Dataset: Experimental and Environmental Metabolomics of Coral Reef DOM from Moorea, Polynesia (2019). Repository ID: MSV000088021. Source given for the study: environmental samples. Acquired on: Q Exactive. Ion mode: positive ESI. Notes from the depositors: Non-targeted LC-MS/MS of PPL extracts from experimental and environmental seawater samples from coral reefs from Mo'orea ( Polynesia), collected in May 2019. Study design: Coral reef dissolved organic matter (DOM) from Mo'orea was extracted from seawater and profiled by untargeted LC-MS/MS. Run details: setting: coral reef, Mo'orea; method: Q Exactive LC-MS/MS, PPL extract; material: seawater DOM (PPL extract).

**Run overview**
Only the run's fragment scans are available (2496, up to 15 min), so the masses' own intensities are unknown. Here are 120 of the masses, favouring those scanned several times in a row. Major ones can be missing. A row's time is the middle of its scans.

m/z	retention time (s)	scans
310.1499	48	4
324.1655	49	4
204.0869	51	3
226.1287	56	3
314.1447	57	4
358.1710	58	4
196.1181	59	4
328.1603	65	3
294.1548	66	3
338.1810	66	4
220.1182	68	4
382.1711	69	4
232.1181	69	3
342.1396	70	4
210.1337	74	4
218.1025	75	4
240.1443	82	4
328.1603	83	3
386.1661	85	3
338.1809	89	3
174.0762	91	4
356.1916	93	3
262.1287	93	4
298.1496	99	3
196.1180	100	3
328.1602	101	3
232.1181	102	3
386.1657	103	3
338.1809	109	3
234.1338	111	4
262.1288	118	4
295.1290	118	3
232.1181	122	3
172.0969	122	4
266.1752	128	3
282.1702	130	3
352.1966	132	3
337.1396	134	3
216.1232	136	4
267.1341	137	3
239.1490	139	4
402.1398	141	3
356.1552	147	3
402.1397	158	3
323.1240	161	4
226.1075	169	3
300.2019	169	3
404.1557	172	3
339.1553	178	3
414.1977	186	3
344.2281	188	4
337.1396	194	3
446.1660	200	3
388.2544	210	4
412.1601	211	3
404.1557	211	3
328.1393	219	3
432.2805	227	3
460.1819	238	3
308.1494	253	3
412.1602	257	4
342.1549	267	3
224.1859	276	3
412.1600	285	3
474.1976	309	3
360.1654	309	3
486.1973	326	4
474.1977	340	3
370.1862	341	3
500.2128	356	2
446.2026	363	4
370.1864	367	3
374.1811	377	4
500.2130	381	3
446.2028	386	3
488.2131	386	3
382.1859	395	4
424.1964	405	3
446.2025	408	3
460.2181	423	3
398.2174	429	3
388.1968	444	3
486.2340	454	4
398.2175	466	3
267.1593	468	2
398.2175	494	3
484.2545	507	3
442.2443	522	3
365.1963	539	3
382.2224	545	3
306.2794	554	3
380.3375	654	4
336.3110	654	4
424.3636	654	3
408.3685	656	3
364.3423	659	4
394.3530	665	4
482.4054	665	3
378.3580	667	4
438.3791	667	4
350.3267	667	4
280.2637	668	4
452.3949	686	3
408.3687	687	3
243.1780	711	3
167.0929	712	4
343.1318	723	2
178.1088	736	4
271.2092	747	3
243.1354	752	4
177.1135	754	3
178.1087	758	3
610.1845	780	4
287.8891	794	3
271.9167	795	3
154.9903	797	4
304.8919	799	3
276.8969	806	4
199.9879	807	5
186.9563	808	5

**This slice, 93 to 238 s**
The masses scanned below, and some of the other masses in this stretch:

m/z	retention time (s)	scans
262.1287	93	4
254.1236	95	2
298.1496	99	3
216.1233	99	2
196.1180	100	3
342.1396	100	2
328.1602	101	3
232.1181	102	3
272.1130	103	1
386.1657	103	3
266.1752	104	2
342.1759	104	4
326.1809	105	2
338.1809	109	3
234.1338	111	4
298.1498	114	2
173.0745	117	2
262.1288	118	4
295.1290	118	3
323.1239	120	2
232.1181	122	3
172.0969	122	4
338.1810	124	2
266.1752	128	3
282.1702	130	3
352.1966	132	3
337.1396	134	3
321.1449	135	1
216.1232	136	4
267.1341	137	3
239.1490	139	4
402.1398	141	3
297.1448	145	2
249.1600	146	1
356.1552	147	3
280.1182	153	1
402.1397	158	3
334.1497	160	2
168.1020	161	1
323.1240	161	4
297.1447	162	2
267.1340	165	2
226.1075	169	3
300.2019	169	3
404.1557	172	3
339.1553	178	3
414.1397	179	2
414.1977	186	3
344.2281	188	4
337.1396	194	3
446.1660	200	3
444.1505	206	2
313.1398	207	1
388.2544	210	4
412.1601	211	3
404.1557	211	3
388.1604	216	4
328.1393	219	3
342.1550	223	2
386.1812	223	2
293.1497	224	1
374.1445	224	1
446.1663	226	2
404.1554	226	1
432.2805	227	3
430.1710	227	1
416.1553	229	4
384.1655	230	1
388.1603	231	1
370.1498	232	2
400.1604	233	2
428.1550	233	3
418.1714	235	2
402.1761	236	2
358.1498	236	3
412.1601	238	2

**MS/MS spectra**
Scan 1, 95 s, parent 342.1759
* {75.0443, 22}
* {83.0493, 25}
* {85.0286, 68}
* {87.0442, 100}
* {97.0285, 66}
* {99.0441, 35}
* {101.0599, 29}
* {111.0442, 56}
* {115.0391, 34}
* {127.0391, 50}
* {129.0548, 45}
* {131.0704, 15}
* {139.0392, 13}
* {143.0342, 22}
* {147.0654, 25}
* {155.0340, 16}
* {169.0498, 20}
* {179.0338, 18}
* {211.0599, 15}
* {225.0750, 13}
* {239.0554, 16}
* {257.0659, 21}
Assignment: Likely formula C13H24O9 ([M+NH4]+, ion C13H28NO9+). Confidence 0.93. Likely class: Organooxygen compounds.
Annotated peaks:
  75.0443 C3H7O2+
  83.0493 C5H7O+
  85.0286 C4H5O2+
  87.0442 C4H7O2+
  97.0285 C5H5O2+
  99.0441 C5H7O2+
  101.0599 C5H9O2+
  111.0442 C6H7O2+
  115.0391 C5H7O3+
  127.0391 C6H7O3+
  129.0548 C6H9O3+
  131.0704 C6H11O3+
  139.0392 C7H7O3+
  143.0342 C6H7O4+
  147.0654 C6H11O4+
  155.0340 C7H7O4+
  169.0498 C8H9O4+
  179.0338 C9H7O4+
  211.0599 C10H11O5+
  225.0750 C11H13O5+

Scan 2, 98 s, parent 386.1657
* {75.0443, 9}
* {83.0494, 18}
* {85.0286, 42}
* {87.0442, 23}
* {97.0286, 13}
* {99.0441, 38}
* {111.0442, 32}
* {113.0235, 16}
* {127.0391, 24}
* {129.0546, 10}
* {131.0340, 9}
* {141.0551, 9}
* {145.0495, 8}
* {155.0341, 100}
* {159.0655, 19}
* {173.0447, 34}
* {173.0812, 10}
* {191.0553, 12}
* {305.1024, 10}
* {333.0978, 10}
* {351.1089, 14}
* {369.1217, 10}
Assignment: Likely formula C14H24O11 ([M+NH4]+, ion C14H28NO11+). Confidence 0.99. Likely class: Organooxygen compounds.
Annotated peaks:
  75.0443 C3H7O2+
  83.0494 C5H7O+
  85.0286 C4H5O2+
  87.0442 C4H7O2+
  97.0286 C5H5O2+
  99.0441 C5H7O2+
  111.0442 C6H7O2+
  113.0235 C5H5O3+
  127.0391 C6H7O3+
  129.0546 C6H9O3+
  131.0340 C5H7O4+
  141.0551 C7H9O3+
  145.0495 C6H9O4+
  155.0341 C7H7O4+
  159.0655 C7H11O4+
  173.0447 C7H9O5+
  173.0812 C8H13O4+
  191.0553 C7H11O6+

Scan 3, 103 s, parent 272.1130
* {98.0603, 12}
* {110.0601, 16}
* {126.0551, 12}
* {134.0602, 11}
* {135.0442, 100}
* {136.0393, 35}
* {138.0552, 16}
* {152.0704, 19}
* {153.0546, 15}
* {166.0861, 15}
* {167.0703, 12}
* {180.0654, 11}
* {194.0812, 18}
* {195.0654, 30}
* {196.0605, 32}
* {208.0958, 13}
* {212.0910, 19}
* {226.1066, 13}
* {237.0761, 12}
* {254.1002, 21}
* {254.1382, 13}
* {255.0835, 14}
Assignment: Ion formula C12H18NO6+; adduct and structure open. Confidence 1.00.
Annotated peaks:
  98.0603 C5H8NO+
  110.0601 C6H8NO+
  126.0551 C6H8NO2+
  134.0602 C8H8NO+
  135.0442 C8H7O2+
  136.0393 C7H6NO2+
  138.0552 C7H8NO2+
  152.0704 C8H10NO2+
  153.0546 C8H9O3+
  166.0861 C9H12NO2+
  167.0703 C9H11O3+
  180.0654 C9H10NO3+
  194.0812 C10H12NO3+
  195.0654 C10H11O4+
  196.0605 C9H10NO4+
  212.0910 C10H14NO4+
  237.0761 C12H13O5+

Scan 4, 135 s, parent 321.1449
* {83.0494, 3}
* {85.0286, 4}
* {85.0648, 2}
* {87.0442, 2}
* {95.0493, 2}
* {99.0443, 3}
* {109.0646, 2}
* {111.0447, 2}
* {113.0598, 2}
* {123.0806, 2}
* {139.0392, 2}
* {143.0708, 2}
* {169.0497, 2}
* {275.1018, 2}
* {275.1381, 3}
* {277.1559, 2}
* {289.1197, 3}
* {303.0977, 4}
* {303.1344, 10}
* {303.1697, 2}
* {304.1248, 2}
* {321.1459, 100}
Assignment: Ion formula C16H21N2O5+; adduct and structure open. Confidence 0.97.
Annotated peaks:
  83.0494 C5H7O+
  85.0286 C4H5O2+
  85.0648 C5H9O+
  87.0442 C4H7O2+
  95.0493 C6H7O+
  99.0443 C5H7O2+
  109.0646 C7H9O+
  111.0447 C6H7O2+
  113.0598 C6H9O2+
  123.0806 C8H11O+
  139.0392 C7H7O3+
  143.0708 C7H11O3+
  169.0497 C8H9O4+
  277.1559 C15H21N2O3+
  303.1344 C16H19N2O4+
  321.1459 C16H21N2O5+ (precursor)

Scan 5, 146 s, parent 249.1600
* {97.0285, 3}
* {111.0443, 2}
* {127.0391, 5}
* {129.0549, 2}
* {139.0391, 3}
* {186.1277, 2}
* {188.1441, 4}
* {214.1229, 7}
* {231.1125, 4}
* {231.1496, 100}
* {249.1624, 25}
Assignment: Likely formula C14H20N2O2 ([M+H]+, ion C14H21N2O2+). Confidence 0.70.
Annotated peaks:
  214.1229 C14H16NO+
  231.1496 C14H19N2O+
  249.1624 C14H21N2O2+ (precursor)

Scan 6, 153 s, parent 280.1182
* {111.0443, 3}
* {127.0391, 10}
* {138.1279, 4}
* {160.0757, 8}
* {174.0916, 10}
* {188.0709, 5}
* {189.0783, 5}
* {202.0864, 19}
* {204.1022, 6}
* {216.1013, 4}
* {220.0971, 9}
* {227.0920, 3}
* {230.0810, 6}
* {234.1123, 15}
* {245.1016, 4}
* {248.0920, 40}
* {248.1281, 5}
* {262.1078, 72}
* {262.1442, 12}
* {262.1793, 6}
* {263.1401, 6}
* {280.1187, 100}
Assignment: Ion formula C14H18NO5+; adduct and structure open. Confidence 1.00.
Annotated peaks:
  111.0443 C6H7O2+
  127.0391 C6H7O3+
  160.0757 C10H10NO+
  174.0916 C11H12NO+
  188.0709 C11H10NO2+
  202.0864 C12H12NO2+
  204.1022 C12H14NO2+
  216.1013 C13H14NO2+
  220.0971 C12H14NO3+
  227.0920 C11H15O5+
  230.0810 C13H12NO3+
  234.1123 C13H16NO3+
  248.0920 C13H14NO4+
  262.1078 C14H16NO4+
  280.1187 C14H18NO5+ (precursor)

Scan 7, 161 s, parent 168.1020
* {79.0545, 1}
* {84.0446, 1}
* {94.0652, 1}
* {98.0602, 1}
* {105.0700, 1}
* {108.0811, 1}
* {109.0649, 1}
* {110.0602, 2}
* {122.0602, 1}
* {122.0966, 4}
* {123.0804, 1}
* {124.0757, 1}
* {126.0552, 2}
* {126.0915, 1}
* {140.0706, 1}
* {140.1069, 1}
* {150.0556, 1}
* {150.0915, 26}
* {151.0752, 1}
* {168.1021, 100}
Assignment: Ion formula C9H14NO2+; adduct and structure open. Confidence 1.00.
Annotated peaks:
  98.0602 C5H8NO+
  110.0602 C6H8NO+
  122.0966 C8H12N+
  123.0804 C8H11O+
  126.0552 C6H8NO2+
  126.0915 C7H12NO+
  150.0915 C9H12NO+
  168.1021 C9H14NO2+ (precursor)

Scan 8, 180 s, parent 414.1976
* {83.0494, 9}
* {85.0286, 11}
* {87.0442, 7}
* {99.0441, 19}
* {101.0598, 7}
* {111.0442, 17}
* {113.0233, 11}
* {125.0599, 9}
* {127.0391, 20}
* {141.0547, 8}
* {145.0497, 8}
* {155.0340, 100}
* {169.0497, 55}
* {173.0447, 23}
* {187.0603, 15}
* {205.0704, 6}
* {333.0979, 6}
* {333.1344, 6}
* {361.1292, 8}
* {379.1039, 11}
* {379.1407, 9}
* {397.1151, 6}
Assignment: Likely formula C16H28O11 ([M+NH4]+, ion C16H32NO11+). Confidence 0.94. Likely class: Organooxygen compounds.
Annotated peaks:
  83.0494 C5H7O+
  85.0286 C4H5O2+
  87.0442 C4H7O2+
  99.0441 C5H7O2+
  101.0598 C5H9O2+
  111.0442 C6H7O2+
  113.0233 C5H5O3+
  125.0599 C7H9O2+
  127.0391 C6H7O3+
  141.0547 C7H9O3+
  145.0497 C6H9O4+
  155.0340 C7H7O4+
  169.0497 C8H9O4+
  173.0447 C7H9O5+
  187.0603 C8H11O5+
  205.0704 C8H13O6+

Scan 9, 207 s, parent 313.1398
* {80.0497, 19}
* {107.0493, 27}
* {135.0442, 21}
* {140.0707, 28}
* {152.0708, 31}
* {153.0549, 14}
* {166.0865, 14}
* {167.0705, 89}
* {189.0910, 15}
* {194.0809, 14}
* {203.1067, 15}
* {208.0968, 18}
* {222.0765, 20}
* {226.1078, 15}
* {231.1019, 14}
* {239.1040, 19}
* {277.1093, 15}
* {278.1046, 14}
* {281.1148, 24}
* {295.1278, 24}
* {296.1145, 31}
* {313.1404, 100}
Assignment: Ion formula C14H21N2O6+; adduct and structure open. Confidence 0.99.
Annotated peaks:
  80.0497 C5H6N+
  107.0493 C7H7O+
  135.0442 C8H7O2+
  140.0707 C7H10NO2+
  152.0708 C8H10NO2+
  153.0549 C8H9O3+
  166.0865 C9H12NO2+
  167.0705 C9H11O3+
  189.0910 C12H13O2+
  194.0809 C10H12NO3+
  203.1067 C13H15O2+
  208.0968 C11H14NO3+
  222.0765 C11H12NO4+
  226.1078 C11H16NO4+
  313.1404 C14H21N2O6+ (precursor)

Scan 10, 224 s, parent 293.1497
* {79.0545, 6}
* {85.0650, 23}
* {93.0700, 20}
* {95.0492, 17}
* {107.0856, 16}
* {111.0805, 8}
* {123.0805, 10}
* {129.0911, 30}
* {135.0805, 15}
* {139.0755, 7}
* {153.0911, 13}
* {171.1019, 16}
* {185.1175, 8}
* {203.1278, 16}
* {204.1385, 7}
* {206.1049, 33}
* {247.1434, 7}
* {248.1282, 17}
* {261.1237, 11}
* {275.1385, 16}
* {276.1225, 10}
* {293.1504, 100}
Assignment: Ion formula C15H21N2O4+; adduct and structure open. Confidence 0.98.
Annotated peaks:
  79.0545 C6H7+
  85.0650 C5H9O+
  93.0700 C7H9+
  95.0492 C6H7O+
  107.0856 C8H11+
  111.0805 C7H11O+
  123.0805 C8H11O+
  129.0911 C7H13O2+
  135.0805 C9H11O+
  139.0755 C8H11O2+
  153.0911 C9H13O2+
  171.1019 C9H15O3+
  185.1175 C10H17O3+
  204.1385 C13H18NO+
  206.1049 C11H14N2O2+•
  247.1434 C14H19N2O2+
  248.1282 C14H18NO3+
  261.1237 C14H17N2O3+
  275.1385 C15H19N2O3+
  276.1225 C15H18NO4+
  293.1504 C15H21N2O4+ (precursor)

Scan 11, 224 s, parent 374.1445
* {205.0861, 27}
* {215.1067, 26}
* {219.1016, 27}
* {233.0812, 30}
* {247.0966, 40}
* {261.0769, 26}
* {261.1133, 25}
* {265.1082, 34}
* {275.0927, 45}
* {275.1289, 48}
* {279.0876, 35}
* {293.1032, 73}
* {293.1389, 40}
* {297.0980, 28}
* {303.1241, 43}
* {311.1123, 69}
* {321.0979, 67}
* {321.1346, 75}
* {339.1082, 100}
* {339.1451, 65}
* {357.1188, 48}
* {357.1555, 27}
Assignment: Likely formula C16H20O9 ([M+NH4]+, ion C16H24NO9+). Confidence 0.99.
Annotated peaks:
  205.0861 C12H13O3+
  215.1067 C14H15O2+
  219.1016 C13H15O3+
  233.0812 C13H13O4+
  247.0966 C14H15O4+
  261.0769 C14H13O5+
  261.1133 C15H17O4+
  265.1082 C14H17O5+
  275.0927 C15H15O5+
  279.0876 C14H15O6+
  293.1032 C15H17O6+
  297.0980 C14H17O7+
  311.1123 C15H19O7+
  321.0979 C16H17O7+
  339.1082 C16H19O8+
  357.1188 C16H21O9+

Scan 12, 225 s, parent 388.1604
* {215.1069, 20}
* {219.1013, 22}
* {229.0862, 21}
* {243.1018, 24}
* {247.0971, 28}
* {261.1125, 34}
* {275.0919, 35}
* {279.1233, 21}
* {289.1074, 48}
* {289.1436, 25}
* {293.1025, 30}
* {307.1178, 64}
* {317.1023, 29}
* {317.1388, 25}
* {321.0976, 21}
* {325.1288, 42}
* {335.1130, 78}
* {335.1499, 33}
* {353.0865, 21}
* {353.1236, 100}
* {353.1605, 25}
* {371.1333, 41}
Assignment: Likely formula C17H22O9 ([M+NH4]+, ion C17H26NO9+). Confidence 0.98. Likely class: Prenol lipids.
Annotated peaks:
  215.1069 C14H15O2+
  219.1013 C13H15O3+
  229.0862 C14H13O3+
  243.1018 C15H15O3+
  247.0971 C14H15O4+
  261.1125 C15H17O4+
  275.0919 C15H15O5+
  279.1233 C15H19O5+
  289.1074 C16H17O5+
  293.1025 C15H17O6+
  307.1178 C16H19O6+
  317.1023 C17H17O6+
  321.0976 C16H17O7+
  325.1288 C16H21O7+
  335.1130 C17H19O7+
  353.1236 C17H21O8+
  371.1333 C17H23O9+

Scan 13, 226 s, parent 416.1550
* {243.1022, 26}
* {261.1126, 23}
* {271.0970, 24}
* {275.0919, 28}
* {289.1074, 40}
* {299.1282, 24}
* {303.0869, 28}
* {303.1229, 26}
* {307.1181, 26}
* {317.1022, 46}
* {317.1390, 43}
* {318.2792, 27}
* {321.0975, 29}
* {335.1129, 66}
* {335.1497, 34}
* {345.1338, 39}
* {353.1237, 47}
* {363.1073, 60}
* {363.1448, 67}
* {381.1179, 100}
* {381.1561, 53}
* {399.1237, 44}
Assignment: Likely formula C18H22O10 ([M+NH4]+, ion C18H26NO10+). Confidence 0.97.
Annotated peaks:
  243.1022 C15H15O3+
  261.1126 C15H17O4+
  271.0970 C16H15O4+
  275.0919 C15H15O5+
  289.1074 C16H17O5+
  303.0869 C16H15O6+
  303.1229 C17H19O5+
  307.1181 C16H19O6+
  317.1022 C17H17O6+
  321.0975 C16H17O7+
  335.1129 C17H19O7+
  353.1237 C17H21O8+
  363.1073 C18H19O8+
  381.1179 C18H21O9+

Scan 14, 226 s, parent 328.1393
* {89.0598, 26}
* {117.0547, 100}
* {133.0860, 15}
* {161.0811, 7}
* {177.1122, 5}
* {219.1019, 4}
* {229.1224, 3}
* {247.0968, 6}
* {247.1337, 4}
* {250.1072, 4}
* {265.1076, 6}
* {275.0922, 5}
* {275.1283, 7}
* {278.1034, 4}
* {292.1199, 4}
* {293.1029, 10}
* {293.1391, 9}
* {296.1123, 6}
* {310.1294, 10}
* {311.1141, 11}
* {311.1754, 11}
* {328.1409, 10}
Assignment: Ion formula C15H22NO7+; adduct and structure open. Confidence 0.99.
Annotated peaks:
  89.0598 C4H9O2+
  117.0547 C5H9O3+
  133.0860 C6H13O3+
  161.0811 C7H13O4+
  177.1122 C8H17O4+
  247.0968 C14H15O4+
  250.1072 C13H16NO4+
  265.1076 C14H17O5+
  275.0922 C15H15O5+
  293.1029 C15H17O6+
  296.1123 C14H18NO6+
  310.1294 C15H20NO6+
  328.1409 C15H22NO7+ (precursor)

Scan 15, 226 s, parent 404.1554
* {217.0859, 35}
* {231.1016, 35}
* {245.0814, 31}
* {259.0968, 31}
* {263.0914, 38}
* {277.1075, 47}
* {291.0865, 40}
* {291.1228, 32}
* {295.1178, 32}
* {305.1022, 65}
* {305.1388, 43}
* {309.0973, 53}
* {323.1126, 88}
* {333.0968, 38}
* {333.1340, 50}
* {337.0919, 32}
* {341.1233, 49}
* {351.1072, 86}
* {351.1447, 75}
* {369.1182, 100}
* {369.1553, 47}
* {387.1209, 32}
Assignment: Likely formula C17H22O10 ([M+NH4]+, ion C17H26NO10+). Confidence 0.94.
Annotated peaks:
  217.0859 C13H13O3+
  231.1016 C14H15O3+
  245.0814 C14H13O4+
  259.0968 C15H15O4+
  263.0914 C14H15O5+
  277.1075 C15H17O5+
  291.0865 C15H15O6+
  291.1228 C16H19O5+
  295.1178 C15H19O6+
  305.1022 C16H17O6+
  309.0973 C15H17O7+
  323.1126 C16H19O7+
  333.0968 C17H17O7+
  337.0919 C16H17O8+
  341.1233 C16H21O8+
  351.1072 C17H19O8+
  369.1182 C17H21O9+

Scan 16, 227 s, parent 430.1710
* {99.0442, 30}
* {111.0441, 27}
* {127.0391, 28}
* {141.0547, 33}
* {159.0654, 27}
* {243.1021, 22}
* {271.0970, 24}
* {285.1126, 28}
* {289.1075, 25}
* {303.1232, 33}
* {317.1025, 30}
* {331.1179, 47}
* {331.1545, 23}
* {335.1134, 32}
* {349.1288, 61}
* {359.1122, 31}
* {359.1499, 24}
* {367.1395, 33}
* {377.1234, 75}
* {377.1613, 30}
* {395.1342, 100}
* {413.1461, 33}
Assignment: Likely formula C19H24O10 ([M+NH4]+, ion C19H28NO10+). Confidence 0.97.
Annotated peaks:
  99.0442 C5H7O2+
  111.0441 C6H7O2+
  127.0391 C6H7O3+
  141.0547 C7H9O3+
  159.0654 C7H11O4+
  271.0970 C16H15O4+
  285.1126 C17H17O4+
  289.1075 C16H17O5+
  303.1232 C17H19O5+
  317.1025 C17H17O6+
  331.1179 C18H19O6+
  335.1134 C17H19O7+
  349.1288 C18H21O7+
  359.1122 C19H19O7+
  367.1395 C18H23O8+
  377.1234 C19H21O8+
  395.1342 C19H23O9+

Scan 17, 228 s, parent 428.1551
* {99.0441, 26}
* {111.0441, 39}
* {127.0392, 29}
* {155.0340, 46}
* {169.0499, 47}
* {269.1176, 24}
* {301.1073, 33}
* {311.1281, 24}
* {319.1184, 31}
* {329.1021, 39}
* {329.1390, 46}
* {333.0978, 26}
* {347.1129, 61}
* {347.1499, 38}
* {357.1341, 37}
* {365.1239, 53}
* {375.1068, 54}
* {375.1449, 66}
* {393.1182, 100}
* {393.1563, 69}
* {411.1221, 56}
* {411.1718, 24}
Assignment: Likely formula C19H22O10 ([M+NH4]+, ion C19H26NO10+). Confidence 0.96.
Annotated peaks:
  99.0441 C5H7O2+
  111.0441 C6H7O2+
  127.0392 C6H7O3+
  155.0340 C7H7O4+
  169.0499 C8H9O4+
  269.1176 C17H17O3+
  301.1073 C17H17O5+
  319.1184 C17H19O6+
  329.1021 C18H17O6+
  333.0978 C17H17O7+
  347.1129 C18H19O7+
  365.1239 C18H21O8+
  375.1068 C19H19O8+
  393.1182 C19H21O9+

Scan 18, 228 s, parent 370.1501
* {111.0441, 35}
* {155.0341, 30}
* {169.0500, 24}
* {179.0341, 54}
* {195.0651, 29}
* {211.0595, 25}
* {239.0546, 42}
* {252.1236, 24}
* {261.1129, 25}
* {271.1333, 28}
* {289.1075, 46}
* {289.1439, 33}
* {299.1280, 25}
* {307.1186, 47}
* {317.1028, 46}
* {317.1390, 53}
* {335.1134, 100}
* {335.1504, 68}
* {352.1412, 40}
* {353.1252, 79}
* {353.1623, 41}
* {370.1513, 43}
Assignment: Ion formula C17H24NO8+; adduct and structure open. Confidence 0.97.
Annotated peaks:
  111.0441 C6H7O2+
  155.0341 C7H7O4+
  169.0500 C8H9O4+
  179.0341 C9H7O4+
  195.0651 C10H11O4+
  211.0595 C10H11O5+
  239.0546 C11H11O6+
  252.1236 C13H18NO4+
  261.1129 C15H17O4+
  289.1075 C16H17O5+
  307.1186 C16H19O6+
  317.1028 C17H17O6+
  335.1134 C17H19O7+
  370.1513 C17H24NO8+ (precursor)

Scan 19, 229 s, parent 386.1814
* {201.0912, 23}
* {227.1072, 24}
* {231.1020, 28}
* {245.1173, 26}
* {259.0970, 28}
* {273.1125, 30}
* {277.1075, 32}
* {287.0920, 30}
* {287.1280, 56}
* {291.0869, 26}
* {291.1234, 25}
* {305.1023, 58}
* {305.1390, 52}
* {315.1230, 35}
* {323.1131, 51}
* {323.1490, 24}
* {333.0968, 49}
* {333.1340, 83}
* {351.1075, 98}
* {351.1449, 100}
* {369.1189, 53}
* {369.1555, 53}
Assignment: Likely formula C18H24O8 ([M+NH4]+, ion C18H28NO8+). Confidence 0.98.
Annotated peaks:
  201.0912 C13H13O2+
  227.1072 C15H15O2+
  245.1173 C15H17O3+
  259.0970 C15H15O4+
  273.1125 C16H17O4+
  277.1075 C15H17O5+
  287.0920 C16H15O5+
  287.1280 C17H19O4+
  291.0869 C15H15O6+
  291.1234 C16H19O5+
  305.1023 C16H17O6+
  305.1390 C17H21O5+
  315.1230 C18H19O5+
  323.1131 C16H19O7+
  323.1490 C17H23O6+
  333.1340 C18H21O6+
  351.1449 C18H23O7+
  369.1555 C18H25O8+

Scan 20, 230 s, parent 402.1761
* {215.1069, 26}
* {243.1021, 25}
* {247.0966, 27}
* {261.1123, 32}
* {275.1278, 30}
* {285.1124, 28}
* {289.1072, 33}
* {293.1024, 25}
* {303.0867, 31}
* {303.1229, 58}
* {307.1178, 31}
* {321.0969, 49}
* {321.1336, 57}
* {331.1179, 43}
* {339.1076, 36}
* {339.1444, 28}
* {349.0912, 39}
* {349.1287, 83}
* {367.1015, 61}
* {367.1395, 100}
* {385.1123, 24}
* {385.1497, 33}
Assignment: Likely formula C18H24O9 ([M+NH4]+, ion C18H28NO9+). Confidence 0.97.
Annotated peaks:
  215.1069 C14H15O2+
  243.1021 C15H15O3+
  261.1123 C15H17O4+
  275.1278 C16H19O4+
  285.1124 C17H17O4+
  289.1072 C16H17O5+
  293.1024 C15H17O6+
  303.0867 C16H15O6+
  303.1229 C17H19O5+
  307.1178 C16H19O6+
  321.0969 C16H17O7+
  321.1336 C17H21O6+
  331.1179 C18H19O6+
  339.1076 C16H19O8+
  339.1444 C17H23O7+
  349.1287 C18H21O7+
  367.1395 C18H23O8+
  385.1497 C18H25O9+

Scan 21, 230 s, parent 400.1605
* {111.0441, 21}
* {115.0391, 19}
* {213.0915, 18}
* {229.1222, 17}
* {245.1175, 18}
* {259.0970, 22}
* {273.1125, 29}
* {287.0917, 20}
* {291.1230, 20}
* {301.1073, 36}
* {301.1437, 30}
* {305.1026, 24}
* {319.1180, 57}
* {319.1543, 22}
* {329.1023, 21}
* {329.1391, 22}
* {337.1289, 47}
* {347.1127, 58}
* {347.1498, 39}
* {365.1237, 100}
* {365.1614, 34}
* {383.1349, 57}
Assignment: Ion formula C18H26NO9+; adduct and structure open. Confidence 1.00.
Annotated peaks:
  111.0441 C6H7O2+
  115.0391 C5H7O3+
  213.0915 C14H13O2+
  229.1222 C15H17O2+
  245.1175 C15H17O3+
  259.0970 C15H15O4+
  273.1125 C16H17O4+
  287.0917 C16H15O5+
  291.1230 C16H19O5+
  301.1073 C17H17O5+
  305.1026 C16H17O6+
  319.1180 C17H19O6+
  329.1023 C18H17O6+
  337.1289 C17H21O7+
  347.1127 C18H19O7+
  365.1237 C18H21O8+
  383.1349 C18H23O9+

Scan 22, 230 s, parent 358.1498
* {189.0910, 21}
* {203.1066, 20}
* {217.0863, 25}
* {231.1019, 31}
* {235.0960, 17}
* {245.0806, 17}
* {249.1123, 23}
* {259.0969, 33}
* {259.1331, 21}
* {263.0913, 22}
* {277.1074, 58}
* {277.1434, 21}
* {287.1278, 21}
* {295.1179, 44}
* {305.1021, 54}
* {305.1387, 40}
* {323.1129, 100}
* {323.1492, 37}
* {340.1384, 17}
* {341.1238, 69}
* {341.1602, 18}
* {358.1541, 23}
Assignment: Ion formula C16H24NO8+; adduct and structure open. Confidence 1.00.
Annotated peaks:
  189.0910 C12H13O2+
  203.1066 C13H15O2+
  217.0863 C13H13O3+
  231.1019 C14H15O3+
  235.0960 C13H15O4+
  245.0806 C14H13O4+
  249.1123 C14H17O4+
  259.0969 C15H15O4+
  263.0913 C14H15O5+
  277.1074 C15H17O5+
  295.1179 C15H19O6+
  305.1021 C16H17O6+
  323.1129 C16H19O7+
  340.1384 C16H22NO7+
  341.1238 C16H21O8+
  358.1541 C16H24NO8+ (precursor)

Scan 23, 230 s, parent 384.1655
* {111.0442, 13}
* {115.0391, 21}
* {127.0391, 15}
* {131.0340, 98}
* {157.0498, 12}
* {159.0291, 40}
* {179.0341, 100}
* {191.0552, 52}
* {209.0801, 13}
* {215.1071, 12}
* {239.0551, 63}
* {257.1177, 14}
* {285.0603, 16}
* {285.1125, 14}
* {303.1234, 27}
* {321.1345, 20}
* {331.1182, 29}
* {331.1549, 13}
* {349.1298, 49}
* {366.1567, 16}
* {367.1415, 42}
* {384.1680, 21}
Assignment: Ion formula C18H26NO8+; adduct and structure open. Confidence 1.00.
Annotated peaks:
  111.0442 C6H7O2+
  115.0391 C5H7O3+
  127.0391 C6H7O3+
  131.0340 C5H7O4+
  157.0498 C7H9O4+
  159.0291 C6H7O5+
  179.0341 C9H7O4+
  191.0552 C7H11O6+
  209.0801 C11H13O4+
  215.1071 C14H15O2+
  239.0551 C11H11O6+
  257.1177 C16H17O3+
  285.0603 C12H13O8+
  285.1125 C17H17O4+
  303.1234 C17H19O5+
  321.1345 C17H21O6+
  331.1182 C18H19O6+
  384.1680 C18H26NO8+ (precursor)

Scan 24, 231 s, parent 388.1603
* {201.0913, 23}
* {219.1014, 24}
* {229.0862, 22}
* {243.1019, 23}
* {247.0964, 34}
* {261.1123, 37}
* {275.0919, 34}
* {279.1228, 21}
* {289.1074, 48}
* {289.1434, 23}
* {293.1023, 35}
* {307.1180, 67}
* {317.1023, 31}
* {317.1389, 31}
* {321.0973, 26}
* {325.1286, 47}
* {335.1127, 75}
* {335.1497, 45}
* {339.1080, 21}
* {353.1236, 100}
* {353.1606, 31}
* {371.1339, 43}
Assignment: Likely formula C17H22O9 ([M+NH4]+, ion C17H26NO9+). Confidence 0.98. Likely class: Prenol lipids.
Annotated peaks:
  201.0913 C13H13O2+
  219.1014 C13H15O3+
  229.0862 C14H13O3+
  243.1019 C15H15O3+
  247.0964 C14H15O4+
  261.1123 C15H17O4+
  275.0919 C15H15O5+
  279.1228 C15H19O5+
  289.1074 C16H17O5+
  293.1023 C15H17O6+
  307.1180 C16H19O6+
  317.1023 C17H17O6+
  321.0973 C16H17O7+
  325.1286 C16H21O7+
  335.1127 C17H19O7+
  339.1080 C16H19O8+
  353.1236 C17H21O8+
  371.1339 C17H23O9+

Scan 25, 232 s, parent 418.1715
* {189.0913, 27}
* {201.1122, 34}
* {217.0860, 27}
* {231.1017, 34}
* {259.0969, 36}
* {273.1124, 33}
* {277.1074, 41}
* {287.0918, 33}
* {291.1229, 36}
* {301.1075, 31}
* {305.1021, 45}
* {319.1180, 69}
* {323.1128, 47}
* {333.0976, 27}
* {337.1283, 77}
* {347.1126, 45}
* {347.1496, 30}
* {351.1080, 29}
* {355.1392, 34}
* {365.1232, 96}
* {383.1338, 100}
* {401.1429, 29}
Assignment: Likely formula C18H24O10 ([M+NH4]+, ion C18H28NO10+). Confidence 0.92.
Annotated peaks:
  189.0913 C12H13O2+
  201.1122 C10H17O4+
  217.0860 C13H13O3+
  259.0969 C15H15O4+
  273.1124 C16H17O4+
  277.1074 C15H17O5+
  287.0918 C16H15O5+
  291.1229 C16H19O5+
  301.1075 C17H17O5+
  305.1021 C16H17O6+
  319.1180 C17H19O6+
  323.1128 C16H19O7+
  333.0976 C17H17O7+
  337.1283 C17H21O7+
  347.1126 C18H19O7+
  351.1080 C17H19O8+
  355.1392 C17H23O8+
  365.1232 C18H21O8+
  383.1338 C18H23O9+

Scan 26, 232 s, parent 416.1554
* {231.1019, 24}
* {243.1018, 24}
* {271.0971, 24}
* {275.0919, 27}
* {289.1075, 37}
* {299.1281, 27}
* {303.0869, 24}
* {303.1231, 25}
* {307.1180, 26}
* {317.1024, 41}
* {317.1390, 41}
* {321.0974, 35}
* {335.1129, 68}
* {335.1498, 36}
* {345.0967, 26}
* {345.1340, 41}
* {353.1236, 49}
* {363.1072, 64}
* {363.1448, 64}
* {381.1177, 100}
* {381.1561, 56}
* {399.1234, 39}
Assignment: Likely formula C18H22O10 ([M+NH4]+, ion C18H26NO10+). Confidence 0.97.
Annotated peaks:
  231.1019 C14H15O3+
  243.1018 C15H15O3+
  271.0971 C16H15O4+
  275.0919 C15H15O5+
  289.1075 C16H17O5+
  303.0869 C16H15O6+
  303.1231 C17H19O5+
  307.1180 C16H19O6+
  317.1024 C17H17O6+
  321.0974 C16H17O7+
  335.1129 C17H19O7+
  345.0967 C18H17O7+
  353.1236 C17H21O8+
  363.1072 C18H19O8+
  381.1177 C18H21O9+

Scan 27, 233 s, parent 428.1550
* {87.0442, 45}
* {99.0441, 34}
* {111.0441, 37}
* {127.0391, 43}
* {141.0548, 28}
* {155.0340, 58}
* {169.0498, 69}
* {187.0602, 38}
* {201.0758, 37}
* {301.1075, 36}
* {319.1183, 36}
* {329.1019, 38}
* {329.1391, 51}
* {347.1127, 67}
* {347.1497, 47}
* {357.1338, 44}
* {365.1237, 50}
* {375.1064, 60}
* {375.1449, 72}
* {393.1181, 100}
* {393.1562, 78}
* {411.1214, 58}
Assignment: Likely formula C19H22O10 ([M+NH4]+, ion C19H26NO10+). Confidence 0.95.
Annotated peaks:
  87.0442 C4H7O2+
  99.0441 C5H7O2+
  111.0441 C6H7O2+
  127.0391 C6H7O3+
  141.0548 C7H9O3+
  155.0340 C7H7O4+
  169.0498 C8H9O4+
  187.0602 C8H11O5+
  201.0758 C9H13O5+
  301.1075 C17H17O5+
  319.1183 C17H19O6+
  329.1019 C18H17O6+
  347.1127 C18H19O7+
  365.1237 C18H21O8+
  393.1181 C19H21O9+

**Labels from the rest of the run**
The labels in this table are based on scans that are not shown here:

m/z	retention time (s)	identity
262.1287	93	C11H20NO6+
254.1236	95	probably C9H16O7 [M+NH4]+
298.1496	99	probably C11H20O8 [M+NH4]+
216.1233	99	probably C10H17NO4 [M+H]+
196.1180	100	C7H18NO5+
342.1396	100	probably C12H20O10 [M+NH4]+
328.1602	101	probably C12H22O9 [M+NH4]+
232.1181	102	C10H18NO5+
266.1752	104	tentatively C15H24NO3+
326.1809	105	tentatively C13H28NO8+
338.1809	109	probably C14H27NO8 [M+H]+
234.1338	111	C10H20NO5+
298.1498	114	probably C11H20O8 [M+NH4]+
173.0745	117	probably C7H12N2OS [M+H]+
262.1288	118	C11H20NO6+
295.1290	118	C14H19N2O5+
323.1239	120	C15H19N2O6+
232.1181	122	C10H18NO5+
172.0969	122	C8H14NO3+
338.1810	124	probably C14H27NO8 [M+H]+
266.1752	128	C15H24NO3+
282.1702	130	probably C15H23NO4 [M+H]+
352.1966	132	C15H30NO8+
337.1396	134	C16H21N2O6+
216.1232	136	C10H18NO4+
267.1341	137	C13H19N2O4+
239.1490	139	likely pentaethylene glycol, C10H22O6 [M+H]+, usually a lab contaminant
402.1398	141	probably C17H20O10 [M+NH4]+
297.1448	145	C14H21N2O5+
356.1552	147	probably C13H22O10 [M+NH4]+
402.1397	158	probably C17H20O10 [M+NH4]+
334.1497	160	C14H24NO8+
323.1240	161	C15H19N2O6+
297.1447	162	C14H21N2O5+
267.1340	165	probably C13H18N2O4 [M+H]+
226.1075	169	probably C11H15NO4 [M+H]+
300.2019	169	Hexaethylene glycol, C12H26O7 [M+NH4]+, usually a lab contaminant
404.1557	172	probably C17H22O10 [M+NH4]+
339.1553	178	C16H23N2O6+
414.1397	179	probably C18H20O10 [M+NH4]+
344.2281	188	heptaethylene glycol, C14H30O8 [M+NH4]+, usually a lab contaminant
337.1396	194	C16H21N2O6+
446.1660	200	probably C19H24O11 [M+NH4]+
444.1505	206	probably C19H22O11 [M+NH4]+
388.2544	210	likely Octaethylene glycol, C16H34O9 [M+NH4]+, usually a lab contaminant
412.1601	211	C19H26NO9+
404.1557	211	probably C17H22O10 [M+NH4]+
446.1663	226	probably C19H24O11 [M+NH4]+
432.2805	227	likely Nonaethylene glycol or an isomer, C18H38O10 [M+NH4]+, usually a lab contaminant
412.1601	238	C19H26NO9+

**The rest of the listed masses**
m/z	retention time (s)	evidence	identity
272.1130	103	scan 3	C12H18NO6+
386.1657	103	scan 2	probably C14H24O11 [M+NH4]+
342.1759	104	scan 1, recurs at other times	probably C13H24O9 [M+NH4]+ (perhaps background, or a peak's tail)
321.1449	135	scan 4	C16H21N2O5+
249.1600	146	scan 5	probably C14H20N2O2 [M+H]+
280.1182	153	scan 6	C14H18NO5+
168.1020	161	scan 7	C9H14NO2+
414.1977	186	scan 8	probably C16H28O11 [M+NH4]+
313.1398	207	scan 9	C14H21N2O6+
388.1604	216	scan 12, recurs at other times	probably C17H22O9 [M+NH4]+ (perhaps background, or a peak's tail)
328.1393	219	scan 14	C15H22NO7+
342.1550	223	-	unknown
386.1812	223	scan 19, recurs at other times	probably C18H24O8 [M+NH4]+ (perhaps background, or a peak's tail)
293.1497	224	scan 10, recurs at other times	C15H21N2O4+ (perhaps background, or a peak's tail)
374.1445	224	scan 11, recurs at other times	probably C16H20O9 [M+NH4]+ (perhaps background, or a peak's tail)
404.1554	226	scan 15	probably C17H22O10 [M+NH4]+
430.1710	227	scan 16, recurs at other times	probably C19H24O10 [M+NH4]+ (perhaps background, or a peak's tail)
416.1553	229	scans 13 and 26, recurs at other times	probably C18H22O10 [M+NH4]+ (perhaps background, or a peak's tail)
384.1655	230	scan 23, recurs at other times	C18H26NO8+ (perhaps background, or a peak's tail)
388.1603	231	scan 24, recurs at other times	probably C17H22O9 [M+NH4]+ (perhaps background, or a peak's tail)
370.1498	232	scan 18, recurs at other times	C17H24NO8+ (perhaps background, or a peak's tail)
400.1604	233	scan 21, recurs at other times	C18H26NO9+ (perhaps background, or a peak's tail)
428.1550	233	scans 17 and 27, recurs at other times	probably C19H22O10 [M+NH4]+ (perhaps background, or a peak's tail)
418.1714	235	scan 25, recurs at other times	probably C18H24O10 [M+NH4]+ (perhaps background, or a peak's tail)
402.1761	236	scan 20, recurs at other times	probably C18H24O9 [M+NH4]+ (perhaps background, or a peak's tail)
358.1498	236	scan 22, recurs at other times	C16H24NO8+ (perhaps background, or a peak's tail)